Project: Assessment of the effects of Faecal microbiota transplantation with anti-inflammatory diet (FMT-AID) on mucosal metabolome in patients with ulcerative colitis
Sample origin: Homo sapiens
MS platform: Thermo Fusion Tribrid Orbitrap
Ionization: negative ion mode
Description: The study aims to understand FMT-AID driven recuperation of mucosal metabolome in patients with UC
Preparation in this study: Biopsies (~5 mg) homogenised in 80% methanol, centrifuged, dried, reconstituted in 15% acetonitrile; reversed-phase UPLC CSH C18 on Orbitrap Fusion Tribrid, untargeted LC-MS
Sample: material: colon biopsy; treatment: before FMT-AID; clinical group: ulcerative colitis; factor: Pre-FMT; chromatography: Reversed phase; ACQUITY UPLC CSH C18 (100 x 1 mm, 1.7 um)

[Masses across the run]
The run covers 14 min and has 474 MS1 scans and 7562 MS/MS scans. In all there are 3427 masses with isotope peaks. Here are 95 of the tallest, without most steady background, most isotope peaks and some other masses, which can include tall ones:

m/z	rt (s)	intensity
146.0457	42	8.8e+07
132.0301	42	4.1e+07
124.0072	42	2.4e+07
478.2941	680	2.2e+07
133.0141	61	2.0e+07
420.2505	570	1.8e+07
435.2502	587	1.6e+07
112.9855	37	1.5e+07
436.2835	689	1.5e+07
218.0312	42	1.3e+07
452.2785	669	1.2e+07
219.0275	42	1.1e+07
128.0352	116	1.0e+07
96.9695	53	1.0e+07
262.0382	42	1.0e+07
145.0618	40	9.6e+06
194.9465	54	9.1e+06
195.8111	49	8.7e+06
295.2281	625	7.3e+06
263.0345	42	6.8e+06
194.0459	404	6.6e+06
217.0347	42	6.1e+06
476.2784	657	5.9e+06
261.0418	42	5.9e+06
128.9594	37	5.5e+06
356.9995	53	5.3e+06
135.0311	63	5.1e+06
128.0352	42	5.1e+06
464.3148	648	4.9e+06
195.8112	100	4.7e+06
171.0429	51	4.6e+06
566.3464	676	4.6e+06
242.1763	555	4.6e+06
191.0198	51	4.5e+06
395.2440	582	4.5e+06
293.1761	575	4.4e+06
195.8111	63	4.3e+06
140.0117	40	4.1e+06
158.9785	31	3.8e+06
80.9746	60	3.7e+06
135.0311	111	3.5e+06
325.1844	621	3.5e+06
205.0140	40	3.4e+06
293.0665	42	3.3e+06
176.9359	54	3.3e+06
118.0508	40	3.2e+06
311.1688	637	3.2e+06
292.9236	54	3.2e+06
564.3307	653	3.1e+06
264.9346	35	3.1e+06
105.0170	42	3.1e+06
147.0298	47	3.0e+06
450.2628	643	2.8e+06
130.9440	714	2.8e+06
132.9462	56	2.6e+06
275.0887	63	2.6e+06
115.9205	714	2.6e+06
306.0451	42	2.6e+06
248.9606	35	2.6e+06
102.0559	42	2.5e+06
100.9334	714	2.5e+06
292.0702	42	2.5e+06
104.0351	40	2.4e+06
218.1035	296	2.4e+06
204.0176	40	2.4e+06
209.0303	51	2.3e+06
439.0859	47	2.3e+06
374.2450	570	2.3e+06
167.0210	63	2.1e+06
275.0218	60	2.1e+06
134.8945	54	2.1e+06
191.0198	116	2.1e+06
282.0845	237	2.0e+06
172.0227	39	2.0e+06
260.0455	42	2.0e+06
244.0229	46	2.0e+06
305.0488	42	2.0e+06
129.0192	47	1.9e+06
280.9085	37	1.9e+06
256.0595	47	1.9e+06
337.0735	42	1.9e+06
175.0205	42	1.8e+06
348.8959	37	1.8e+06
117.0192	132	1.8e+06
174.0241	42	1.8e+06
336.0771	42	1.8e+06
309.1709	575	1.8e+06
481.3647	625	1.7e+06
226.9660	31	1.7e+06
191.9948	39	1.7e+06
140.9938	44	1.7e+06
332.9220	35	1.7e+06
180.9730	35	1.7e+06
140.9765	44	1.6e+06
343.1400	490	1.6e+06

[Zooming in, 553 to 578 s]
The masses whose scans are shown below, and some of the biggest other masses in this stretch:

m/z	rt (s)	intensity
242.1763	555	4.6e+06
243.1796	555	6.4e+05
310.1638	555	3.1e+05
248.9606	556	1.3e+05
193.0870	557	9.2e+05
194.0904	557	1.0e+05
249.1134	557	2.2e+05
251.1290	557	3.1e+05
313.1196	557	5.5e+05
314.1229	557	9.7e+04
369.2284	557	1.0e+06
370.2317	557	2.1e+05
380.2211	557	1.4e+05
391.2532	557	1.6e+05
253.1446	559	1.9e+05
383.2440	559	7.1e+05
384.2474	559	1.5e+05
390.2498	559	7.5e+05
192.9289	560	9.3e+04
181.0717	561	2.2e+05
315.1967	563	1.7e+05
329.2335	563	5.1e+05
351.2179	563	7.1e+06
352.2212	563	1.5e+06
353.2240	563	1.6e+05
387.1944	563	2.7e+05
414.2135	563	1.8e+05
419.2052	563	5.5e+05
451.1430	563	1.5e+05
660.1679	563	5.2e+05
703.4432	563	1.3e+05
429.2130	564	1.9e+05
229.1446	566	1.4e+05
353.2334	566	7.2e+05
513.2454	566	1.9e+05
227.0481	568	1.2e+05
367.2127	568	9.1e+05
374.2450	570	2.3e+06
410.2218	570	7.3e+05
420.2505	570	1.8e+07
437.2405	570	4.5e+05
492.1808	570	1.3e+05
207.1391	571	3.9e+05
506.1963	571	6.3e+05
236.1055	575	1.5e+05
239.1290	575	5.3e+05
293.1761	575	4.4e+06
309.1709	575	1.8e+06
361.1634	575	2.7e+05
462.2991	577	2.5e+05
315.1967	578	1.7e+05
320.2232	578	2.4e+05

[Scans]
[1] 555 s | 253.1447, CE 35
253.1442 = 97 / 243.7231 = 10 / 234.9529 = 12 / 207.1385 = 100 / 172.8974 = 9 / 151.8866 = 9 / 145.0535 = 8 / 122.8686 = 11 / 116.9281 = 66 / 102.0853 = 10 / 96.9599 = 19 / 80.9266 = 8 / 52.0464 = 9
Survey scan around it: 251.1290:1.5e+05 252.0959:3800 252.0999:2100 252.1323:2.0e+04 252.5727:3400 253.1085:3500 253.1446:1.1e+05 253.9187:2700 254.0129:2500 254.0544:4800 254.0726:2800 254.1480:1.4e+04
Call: Ion formula C14H21O4-; adduct and structure open.

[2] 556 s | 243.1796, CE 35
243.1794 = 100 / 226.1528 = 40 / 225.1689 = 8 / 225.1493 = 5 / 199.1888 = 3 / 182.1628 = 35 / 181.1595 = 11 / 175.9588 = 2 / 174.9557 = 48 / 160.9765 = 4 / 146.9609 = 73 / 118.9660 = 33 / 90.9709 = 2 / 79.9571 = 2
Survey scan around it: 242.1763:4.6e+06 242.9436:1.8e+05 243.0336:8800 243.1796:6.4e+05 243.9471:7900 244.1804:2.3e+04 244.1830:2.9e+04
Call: Ion formula C13H24NO3-; adduct and structure open. The selected precursor is its M+1 isotope peak.

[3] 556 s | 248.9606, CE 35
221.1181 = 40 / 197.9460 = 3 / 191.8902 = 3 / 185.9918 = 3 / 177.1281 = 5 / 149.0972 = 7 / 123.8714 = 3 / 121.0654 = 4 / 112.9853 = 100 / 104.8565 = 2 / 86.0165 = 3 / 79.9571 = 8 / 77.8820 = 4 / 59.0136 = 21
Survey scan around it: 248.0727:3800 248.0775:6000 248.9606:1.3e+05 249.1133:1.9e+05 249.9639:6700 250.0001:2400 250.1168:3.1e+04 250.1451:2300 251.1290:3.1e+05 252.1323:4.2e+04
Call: Probably not a sample metabolite as such: salt cluster ion, C4H2O6F3Na2-. (p = 0.97) The spectrum may be mixed.

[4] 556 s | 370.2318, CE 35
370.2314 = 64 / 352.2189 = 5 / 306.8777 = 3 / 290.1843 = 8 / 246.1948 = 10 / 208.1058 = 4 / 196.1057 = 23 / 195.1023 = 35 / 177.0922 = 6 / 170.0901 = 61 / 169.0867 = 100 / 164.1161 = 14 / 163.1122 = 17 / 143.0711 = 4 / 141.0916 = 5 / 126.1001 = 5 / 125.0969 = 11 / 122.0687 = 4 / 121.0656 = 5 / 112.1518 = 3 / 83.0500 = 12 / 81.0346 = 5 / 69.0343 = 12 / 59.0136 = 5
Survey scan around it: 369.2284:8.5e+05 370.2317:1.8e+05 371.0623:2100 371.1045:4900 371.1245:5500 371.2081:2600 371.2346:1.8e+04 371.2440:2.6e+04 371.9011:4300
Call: Tentatively 6-keto-PGF1a, CCCCCC(O)C=CC1C(O)CC(O)C1CC(=O)CCCCC(=O)O or a related isomer (C20H34O6, [M-H]-). (p = 0.53) Likely class: Fatty Acyls. The selected precursor is its M+1 isotope peak.

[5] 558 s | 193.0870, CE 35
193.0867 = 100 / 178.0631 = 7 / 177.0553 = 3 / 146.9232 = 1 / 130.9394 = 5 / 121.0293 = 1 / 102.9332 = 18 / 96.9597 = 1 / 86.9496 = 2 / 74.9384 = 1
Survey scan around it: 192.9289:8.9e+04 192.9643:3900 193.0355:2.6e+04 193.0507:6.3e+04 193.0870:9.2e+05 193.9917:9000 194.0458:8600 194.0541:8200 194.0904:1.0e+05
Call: Best ion formula, uncertain: C11H13O3-.

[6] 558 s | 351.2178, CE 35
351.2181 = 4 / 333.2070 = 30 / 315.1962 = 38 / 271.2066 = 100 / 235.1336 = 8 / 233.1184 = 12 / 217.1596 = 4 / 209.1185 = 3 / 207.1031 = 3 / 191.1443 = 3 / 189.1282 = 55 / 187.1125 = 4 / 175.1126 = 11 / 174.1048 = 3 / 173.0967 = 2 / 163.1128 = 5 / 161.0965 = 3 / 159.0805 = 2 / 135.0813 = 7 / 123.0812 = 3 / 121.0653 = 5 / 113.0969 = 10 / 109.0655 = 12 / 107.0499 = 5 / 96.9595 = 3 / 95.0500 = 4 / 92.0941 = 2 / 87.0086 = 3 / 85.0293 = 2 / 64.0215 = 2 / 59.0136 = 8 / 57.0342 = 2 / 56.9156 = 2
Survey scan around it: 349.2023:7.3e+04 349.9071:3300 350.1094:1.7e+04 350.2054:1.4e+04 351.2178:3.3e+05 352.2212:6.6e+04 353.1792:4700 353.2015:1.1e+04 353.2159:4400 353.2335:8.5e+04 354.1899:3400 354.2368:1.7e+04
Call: Neutral formula C20H32O5 ([M-H]-); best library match Prostaglandin E2, SMILES CCCCCC(O)C=CC1C(O)CC(=O)C1CC=CCCCC(=O)O. The isomer prostaglandin h2 (CCCCCC(O)C=CC1C2CC(OO2)C1CC=CCCCC(=O)O) fits about as well.
Peaks: 351.2181 = C20H31O5- (precursor); 333.2070 = C20H29O4- loss of H2O; 315.1962 = C20H27O3- loss of 2 H2O; 271.2066 = C19H27O- loss of CH4O4; 235.1336 = C14H19O3- loss of C6H12O2; 233.1184 = C14H17O3- loss of C6H14O2; 217.1596 = C15H21O- loss of C5H10O4; 207.1031 = C12H15O3- loss of C8H16O2; 191.1443 = C13H19O- loss of C7H12O4; 189.1282 = C13H17O- loss of C7H14O4; 187.1125 = C13H15O- loss of C7H16O4; 175.1126 = C12H15O- loss of C8H16O4; 173.0967 = C12H13O- loss of C8H18O4; 163.1128 = C11H15O- loss of C9H16O4; 161.0965 = C11H13O- loss of C9H18O4; 159.0805 = C11H11O- loss of C9H20O4; 135.0813 = C9H11O-; 121.0653 = C8H9O-; 113.0969 = C7H13O-; 109.0655 = C7H9O-; 107.0499 = C7H7O-; 95.0500 = C6H7O-; 59.0136 = C2H3O2-; 57.0342 = C3H5O-

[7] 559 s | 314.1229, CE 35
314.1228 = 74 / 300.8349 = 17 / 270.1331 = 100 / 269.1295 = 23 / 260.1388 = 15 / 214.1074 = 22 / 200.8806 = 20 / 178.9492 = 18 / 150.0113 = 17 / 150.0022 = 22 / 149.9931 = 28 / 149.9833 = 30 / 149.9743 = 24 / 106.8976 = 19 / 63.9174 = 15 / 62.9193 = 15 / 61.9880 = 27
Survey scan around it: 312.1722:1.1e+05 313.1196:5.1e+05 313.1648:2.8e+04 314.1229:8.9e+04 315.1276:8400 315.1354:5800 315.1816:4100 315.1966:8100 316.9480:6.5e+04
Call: Ion formula C17H17N2O4-; adduct and structure open. The selected precursor is its M+1 isotope peak.

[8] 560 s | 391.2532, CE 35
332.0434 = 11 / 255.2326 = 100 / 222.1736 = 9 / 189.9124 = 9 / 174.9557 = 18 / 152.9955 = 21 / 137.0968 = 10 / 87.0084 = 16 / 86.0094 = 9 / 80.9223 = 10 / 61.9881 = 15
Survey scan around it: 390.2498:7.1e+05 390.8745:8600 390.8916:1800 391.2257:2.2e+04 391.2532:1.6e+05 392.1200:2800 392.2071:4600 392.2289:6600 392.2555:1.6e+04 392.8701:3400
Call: Best ion formula, uncertain: C19H36NO7-. The selected precursor is its M+1 isotope peak. (p = 0.86)

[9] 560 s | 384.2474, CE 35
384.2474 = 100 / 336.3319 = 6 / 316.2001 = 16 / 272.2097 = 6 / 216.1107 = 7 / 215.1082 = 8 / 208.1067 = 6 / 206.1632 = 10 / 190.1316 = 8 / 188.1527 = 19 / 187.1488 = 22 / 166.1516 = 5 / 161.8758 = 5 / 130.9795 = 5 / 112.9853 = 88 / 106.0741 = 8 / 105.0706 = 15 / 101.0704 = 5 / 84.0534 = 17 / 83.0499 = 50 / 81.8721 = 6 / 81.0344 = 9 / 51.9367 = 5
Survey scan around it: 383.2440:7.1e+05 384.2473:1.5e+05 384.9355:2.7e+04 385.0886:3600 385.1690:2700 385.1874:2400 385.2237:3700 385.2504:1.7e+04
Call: Ion formula C21H35O6-; adduct and structure open. The selected precursor is its M+1 isotope peak.

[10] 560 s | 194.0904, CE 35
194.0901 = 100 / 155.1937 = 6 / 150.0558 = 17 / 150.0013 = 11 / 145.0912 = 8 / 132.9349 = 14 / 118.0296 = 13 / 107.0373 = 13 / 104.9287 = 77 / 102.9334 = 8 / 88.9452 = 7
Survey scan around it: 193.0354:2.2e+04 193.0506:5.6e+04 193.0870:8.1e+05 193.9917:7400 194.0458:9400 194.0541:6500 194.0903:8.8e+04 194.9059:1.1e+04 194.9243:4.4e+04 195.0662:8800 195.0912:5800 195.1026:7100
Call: Best ion formula, uncertain: C11H13O3-. The selected precursor is its M+1 isotope peak.

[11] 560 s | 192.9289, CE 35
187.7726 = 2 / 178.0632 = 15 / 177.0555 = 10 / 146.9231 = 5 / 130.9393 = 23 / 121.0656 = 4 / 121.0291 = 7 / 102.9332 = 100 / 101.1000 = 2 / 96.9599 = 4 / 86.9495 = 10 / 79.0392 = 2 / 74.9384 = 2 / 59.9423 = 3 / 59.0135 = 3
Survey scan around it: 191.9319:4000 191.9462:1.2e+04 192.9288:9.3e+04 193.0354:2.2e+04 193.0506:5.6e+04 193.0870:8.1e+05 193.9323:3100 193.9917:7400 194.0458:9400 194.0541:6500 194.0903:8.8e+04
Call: Reads as inorganic or metal-containing ion. (p = 0.80) The spectrum may be mixed.

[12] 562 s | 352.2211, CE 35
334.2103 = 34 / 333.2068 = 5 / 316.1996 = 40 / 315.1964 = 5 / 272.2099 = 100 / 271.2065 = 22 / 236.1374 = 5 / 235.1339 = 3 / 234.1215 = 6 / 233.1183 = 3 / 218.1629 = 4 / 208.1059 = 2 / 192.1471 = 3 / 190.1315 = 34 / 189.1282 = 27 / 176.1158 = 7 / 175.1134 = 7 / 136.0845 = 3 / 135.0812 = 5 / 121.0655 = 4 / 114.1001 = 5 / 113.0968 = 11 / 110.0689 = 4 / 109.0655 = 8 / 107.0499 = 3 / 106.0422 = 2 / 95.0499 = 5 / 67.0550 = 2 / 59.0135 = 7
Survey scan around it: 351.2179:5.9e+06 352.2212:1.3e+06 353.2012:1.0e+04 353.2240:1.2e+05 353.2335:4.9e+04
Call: Ion formula C20H31O5-; adduct and structure open. The selected precursor is its M+1 isotope peak.

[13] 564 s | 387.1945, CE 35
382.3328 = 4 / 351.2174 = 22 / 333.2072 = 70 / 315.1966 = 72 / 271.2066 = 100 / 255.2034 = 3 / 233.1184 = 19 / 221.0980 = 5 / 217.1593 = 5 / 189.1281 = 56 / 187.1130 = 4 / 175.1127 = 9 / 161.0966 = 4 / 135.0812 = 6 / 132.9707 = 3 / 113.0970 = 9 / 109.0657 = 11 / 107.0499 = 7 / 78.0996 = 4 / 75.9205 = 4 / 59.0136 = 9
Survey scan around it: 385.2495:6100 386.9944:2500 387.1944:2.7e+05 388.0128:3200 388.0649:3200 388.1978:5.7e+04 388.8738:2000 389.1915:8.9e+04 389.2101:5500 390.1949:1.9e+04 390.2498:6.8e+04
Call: Elutes with scan 6, and the two masses fit one molecule, C20H32O5, as [M-H]- there and [M+Cl]- here. [M+Cl]- of C20H32O5; probably Prostaglandin E2, CCCCCC(O)C=CC1C(O)CC(=O)C1CC=CCCCC(=O)O or a near isomer. (p = 0.82). Likely class: Fatty Acyls.
Peaks: 351.2174 = C20H31O5- loss of HCl; 333.2072 = C20H29O4-; 315.1966 = C20H27O3-; 271.2066 = C19H27O-; 217.1593 = C15H21O- loss of C5H11ClO4; 189.1281 = C13H17O- loss of C7H15ClO4; 187.1130 = C13H15O-; 175.1127 = C12H15O-; 161.0966 = C11H13O-; 135.0812 = C9H11O-; 113.0970 = C7H13O-; 109.0657 = C7H9O-; 107.0499 = C7H7O-; 59.0136 = C2H3O2-
Possible structures for C20H32O5 [M+Cl]- (probability): Prostaglandin E2, CCCCCC(O)C=CC1C(O)CC(=O)C1CC=CCCCC(=O)O 45%; Prostaglandin H2, CCCCCC(O)C=CC1C2CC(OO2)C1CC=CCCCC(=O)O 5%; other 50%

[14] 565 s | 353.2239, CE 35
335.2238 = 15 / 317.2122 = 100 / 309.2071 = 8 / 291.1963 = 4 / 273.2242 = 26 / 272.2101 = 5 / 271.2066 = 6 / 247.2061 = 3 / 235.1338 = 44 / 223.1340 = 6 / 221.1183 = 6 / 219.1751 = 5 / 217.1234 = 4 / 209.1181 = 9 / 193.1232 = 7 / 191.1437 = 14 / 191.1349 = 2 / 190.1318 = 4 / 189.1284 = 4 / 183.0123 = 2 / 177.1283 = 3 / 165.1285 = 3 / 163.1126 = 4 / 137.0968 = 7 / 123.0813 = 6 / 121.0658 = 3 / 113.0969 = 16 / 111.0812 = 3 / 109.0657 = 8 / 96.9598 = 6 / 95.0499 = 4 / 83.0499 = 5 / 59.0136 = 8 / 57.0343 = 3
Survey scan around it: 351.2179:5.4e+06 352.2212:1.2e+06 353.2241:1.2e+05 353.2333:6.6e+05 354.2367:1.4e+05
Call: Unassigned. The spectrum may be mixed.

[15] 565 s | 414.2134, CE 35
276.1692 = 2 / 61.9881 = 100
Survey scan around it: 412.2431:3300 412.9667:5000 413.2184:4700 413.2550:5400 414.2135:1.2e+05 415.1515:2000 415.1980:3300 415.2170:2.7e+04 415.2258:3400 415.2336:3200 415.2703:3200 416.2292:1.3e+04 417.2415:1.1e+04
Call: Elutes with scan 6, and together they fit one molecule, C20H32O5, as [M-H]- there and [M+NO3]- here. The ion is then C20H32NO8-.

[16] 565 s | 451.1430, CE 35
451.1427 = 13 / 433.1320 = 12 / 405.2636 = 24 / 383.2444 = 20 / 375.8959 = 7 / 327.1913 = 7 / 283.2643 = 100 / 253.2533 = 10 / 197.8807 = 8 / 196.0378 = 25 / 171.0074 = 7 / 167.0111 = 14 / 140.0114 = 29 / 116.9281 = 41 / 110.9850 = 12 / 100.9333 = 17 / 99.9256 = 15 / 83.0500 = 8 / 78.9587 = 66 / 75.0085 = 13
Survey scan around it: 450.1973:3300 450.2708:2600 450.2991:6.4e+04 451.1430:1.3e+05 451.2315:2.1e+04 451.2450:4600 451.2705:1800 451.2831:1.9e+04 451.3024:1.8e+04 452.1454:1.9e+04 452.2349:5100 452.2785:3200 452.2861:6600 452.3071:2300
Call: Precursor loses H2O to 433.1320.

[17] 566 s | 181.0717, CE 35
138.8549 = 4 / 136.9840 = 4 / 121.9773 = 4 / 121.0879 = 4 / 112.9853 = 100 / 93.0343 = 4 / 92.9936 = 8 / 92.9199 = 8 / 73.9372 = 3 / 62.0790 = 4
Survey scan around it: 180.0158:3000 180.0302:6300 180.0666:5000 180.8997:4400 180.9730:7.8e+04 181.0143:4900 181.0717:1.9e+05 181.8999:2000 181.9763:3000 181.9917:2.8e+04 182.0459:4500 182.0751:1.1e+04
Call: Best ion formula, uncertain: C6H13O6-. Some main peaks are unassigned, so the spectrum may be mixed.

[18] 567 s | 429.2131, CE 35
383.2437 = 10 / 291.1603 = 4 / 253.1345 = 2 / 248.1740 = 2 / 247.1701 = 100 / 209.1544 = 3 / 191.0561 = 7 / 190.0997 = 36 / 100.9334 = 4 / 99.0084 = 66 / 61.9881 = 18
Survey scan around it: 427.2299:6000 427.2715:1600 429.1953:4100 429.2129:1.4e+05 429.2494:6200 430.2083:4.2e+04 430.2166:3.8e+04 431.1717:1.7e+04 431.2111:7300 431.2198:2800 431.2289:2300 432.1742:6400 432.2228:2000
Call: Best ion formula, uncertain: C21H33O9-. (p = 0.83).
Peaks: 291.1603 = C17H23O4- loss of C4H10O5; 247.1701 = C16H23O2- loss of C5H10O7; 191.0561 = C7H11O6-; 190.0997 = C12H14O2-•; 99.0084 = C4H3O3-

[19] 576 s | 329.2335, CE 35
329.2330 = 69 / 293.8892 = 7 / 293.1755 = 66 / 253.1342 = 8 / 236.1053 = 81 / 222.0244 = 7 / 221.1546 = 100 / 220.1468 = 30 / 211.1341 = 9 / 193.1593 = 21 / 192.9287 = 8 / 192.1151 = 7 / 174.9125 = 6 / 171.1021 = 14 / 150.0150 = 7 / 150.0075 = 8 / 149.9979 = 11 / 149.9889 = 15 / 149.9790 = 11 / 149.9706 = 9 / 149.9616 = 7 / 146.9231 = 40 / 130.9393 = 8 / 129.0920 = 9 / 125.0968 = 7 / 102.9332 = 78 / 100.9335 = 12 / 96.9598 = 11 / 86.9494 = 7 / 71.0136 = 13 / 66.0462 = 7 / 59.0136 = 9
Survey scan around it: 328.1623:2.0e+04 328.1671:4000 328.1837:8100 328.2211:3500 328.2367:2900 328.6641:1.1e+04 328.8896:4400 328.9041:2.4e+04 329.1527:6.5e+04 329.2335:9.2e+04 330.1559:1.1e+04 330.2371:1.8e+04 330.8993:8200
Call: Ion formula C18H33O5-; adduct and structure open. This scan alone may not settle the call. Some main peaks are unassigned, so the spectrum may be mixed. The spectrum may be mixed.

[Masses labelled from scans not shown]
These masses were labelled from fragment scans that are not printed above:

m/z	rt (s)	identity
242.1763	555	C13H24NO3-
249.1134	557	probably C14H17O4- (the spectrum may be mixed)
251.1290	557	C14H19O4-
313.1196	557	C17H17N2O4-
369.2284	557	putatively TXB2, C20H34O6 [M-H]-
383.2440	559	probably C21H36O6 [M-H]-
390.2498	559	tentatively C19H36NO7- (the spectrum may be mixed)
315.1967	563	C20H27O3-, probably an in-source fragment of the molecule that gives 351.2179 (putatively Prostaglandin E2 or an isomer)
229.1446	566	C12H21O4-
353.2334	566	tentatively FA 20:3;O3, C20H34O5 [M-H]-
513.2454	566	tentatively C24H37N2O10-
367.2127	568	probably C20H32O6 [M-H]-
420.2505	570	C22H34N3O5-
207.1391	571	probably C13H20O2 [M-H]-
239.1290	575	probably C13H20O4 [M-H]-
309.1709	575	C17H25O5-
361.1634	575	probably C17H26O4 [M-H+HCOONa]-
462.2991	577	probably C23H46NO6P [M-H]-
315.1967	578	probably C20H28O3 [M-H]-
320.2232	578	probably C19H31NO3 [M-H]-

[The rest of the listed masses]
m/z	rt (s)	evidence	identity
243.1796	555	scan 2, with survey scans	probably an isotope peak of 242.1763
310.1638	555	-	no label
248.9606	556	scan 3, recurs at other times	probably a salt cluster ion (perhaps background, or a peak's tail)
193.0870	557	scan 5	tentatively C11H13O3-
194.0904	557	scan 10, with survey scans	probably an isotope peak of 193.0870
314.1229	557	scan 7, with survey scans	probably an isotope peak of 313.1196
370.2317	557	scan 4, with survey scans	probably an isotope peak of 369.2284
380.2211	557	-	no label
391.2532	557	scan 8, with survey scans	probably an isotope peak of 390.2498
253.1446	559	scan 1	probably C14H21O4-
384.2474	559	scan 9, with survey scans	probably an isotope peak of 383.2440
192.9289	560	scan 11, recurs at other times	probably an inorganic or metal-containing ion (perhaps background, or a peak's tail)
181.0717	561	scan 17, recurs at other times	tentatively C6H13O6- (the spectrum may be mixed) (perhaps background, or a peak's tail)
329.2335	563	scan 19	probably C18H33O5- (the spectrum may be mixed)
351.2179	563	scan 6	putatively Prostaglandin E2 or an isomer, C20H32O5 [M-H]-
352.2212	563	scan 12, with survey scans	probably an isotope peak of 351.2179
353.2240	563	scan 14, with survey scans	probably an isotope peak of 351.2179
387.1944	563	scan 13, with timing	probably [M+Cl]- of the molecule that gives 351.2179 (putatively Prostaglandin E2 or an isomer)
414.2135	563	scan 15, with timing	probably [M+NO3]- of the molecule that gives 351.2179 (putatively Prostaglandin E2 or an isomer)
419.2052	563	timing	probably [M-H+HCOONa]- of the molecule that gives 351.2179 (putatively Prostaglandin E2 or an isomer)
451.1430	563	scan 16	no label
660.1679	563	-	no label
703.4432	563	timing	probably [2M-H]- of the molecule that gives 351.2179 (putatively Prostaglandin E2 or an isomer)
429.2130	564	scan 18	tentatively C21H33O9-
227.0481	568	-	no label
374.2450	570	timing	probably [M-H]- of the molecule that gives 420.2505 (C21H33N3O3)
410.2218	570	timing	probably [M+Cl]- of the molecule that gives 420.2505 (C21H33N3O3)
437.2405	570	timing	probably [M+NO3]- of the molecule that gives 420.2505 (C21H33N3O3)
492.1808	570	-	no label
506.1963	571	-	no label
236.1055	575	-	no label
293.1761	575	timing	probably [M-H]- of the molecule that gives 361.1634 (C17H26O4)

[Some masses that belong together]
- At 563 s, 6 masses probably come from one molecule, putatively Prostaglandin E2 or an isomer (C20H32O5): 351.2179 [M-H]-, 387.1944 [M+Cl]-, 414.2135 [M+NO3]-, 419.2052 [M-H+HCOONa]-, 703.4432 [2M-H]- and 315.1967 fragment.
- At 570 s, 4 masses probably come from one molecule, C21H33N3O3: 420.2505 [M+HCOO]-, 374.2450 [M-H]-, 410.2218 [M+Cl]- and 437.2405 [M+NO3]-.
- At 575 s, 2 masses probably come from one molecule, C17H26O4: 361.1634 [M-H+HCOONa]- and 293.1761 [M-H]-.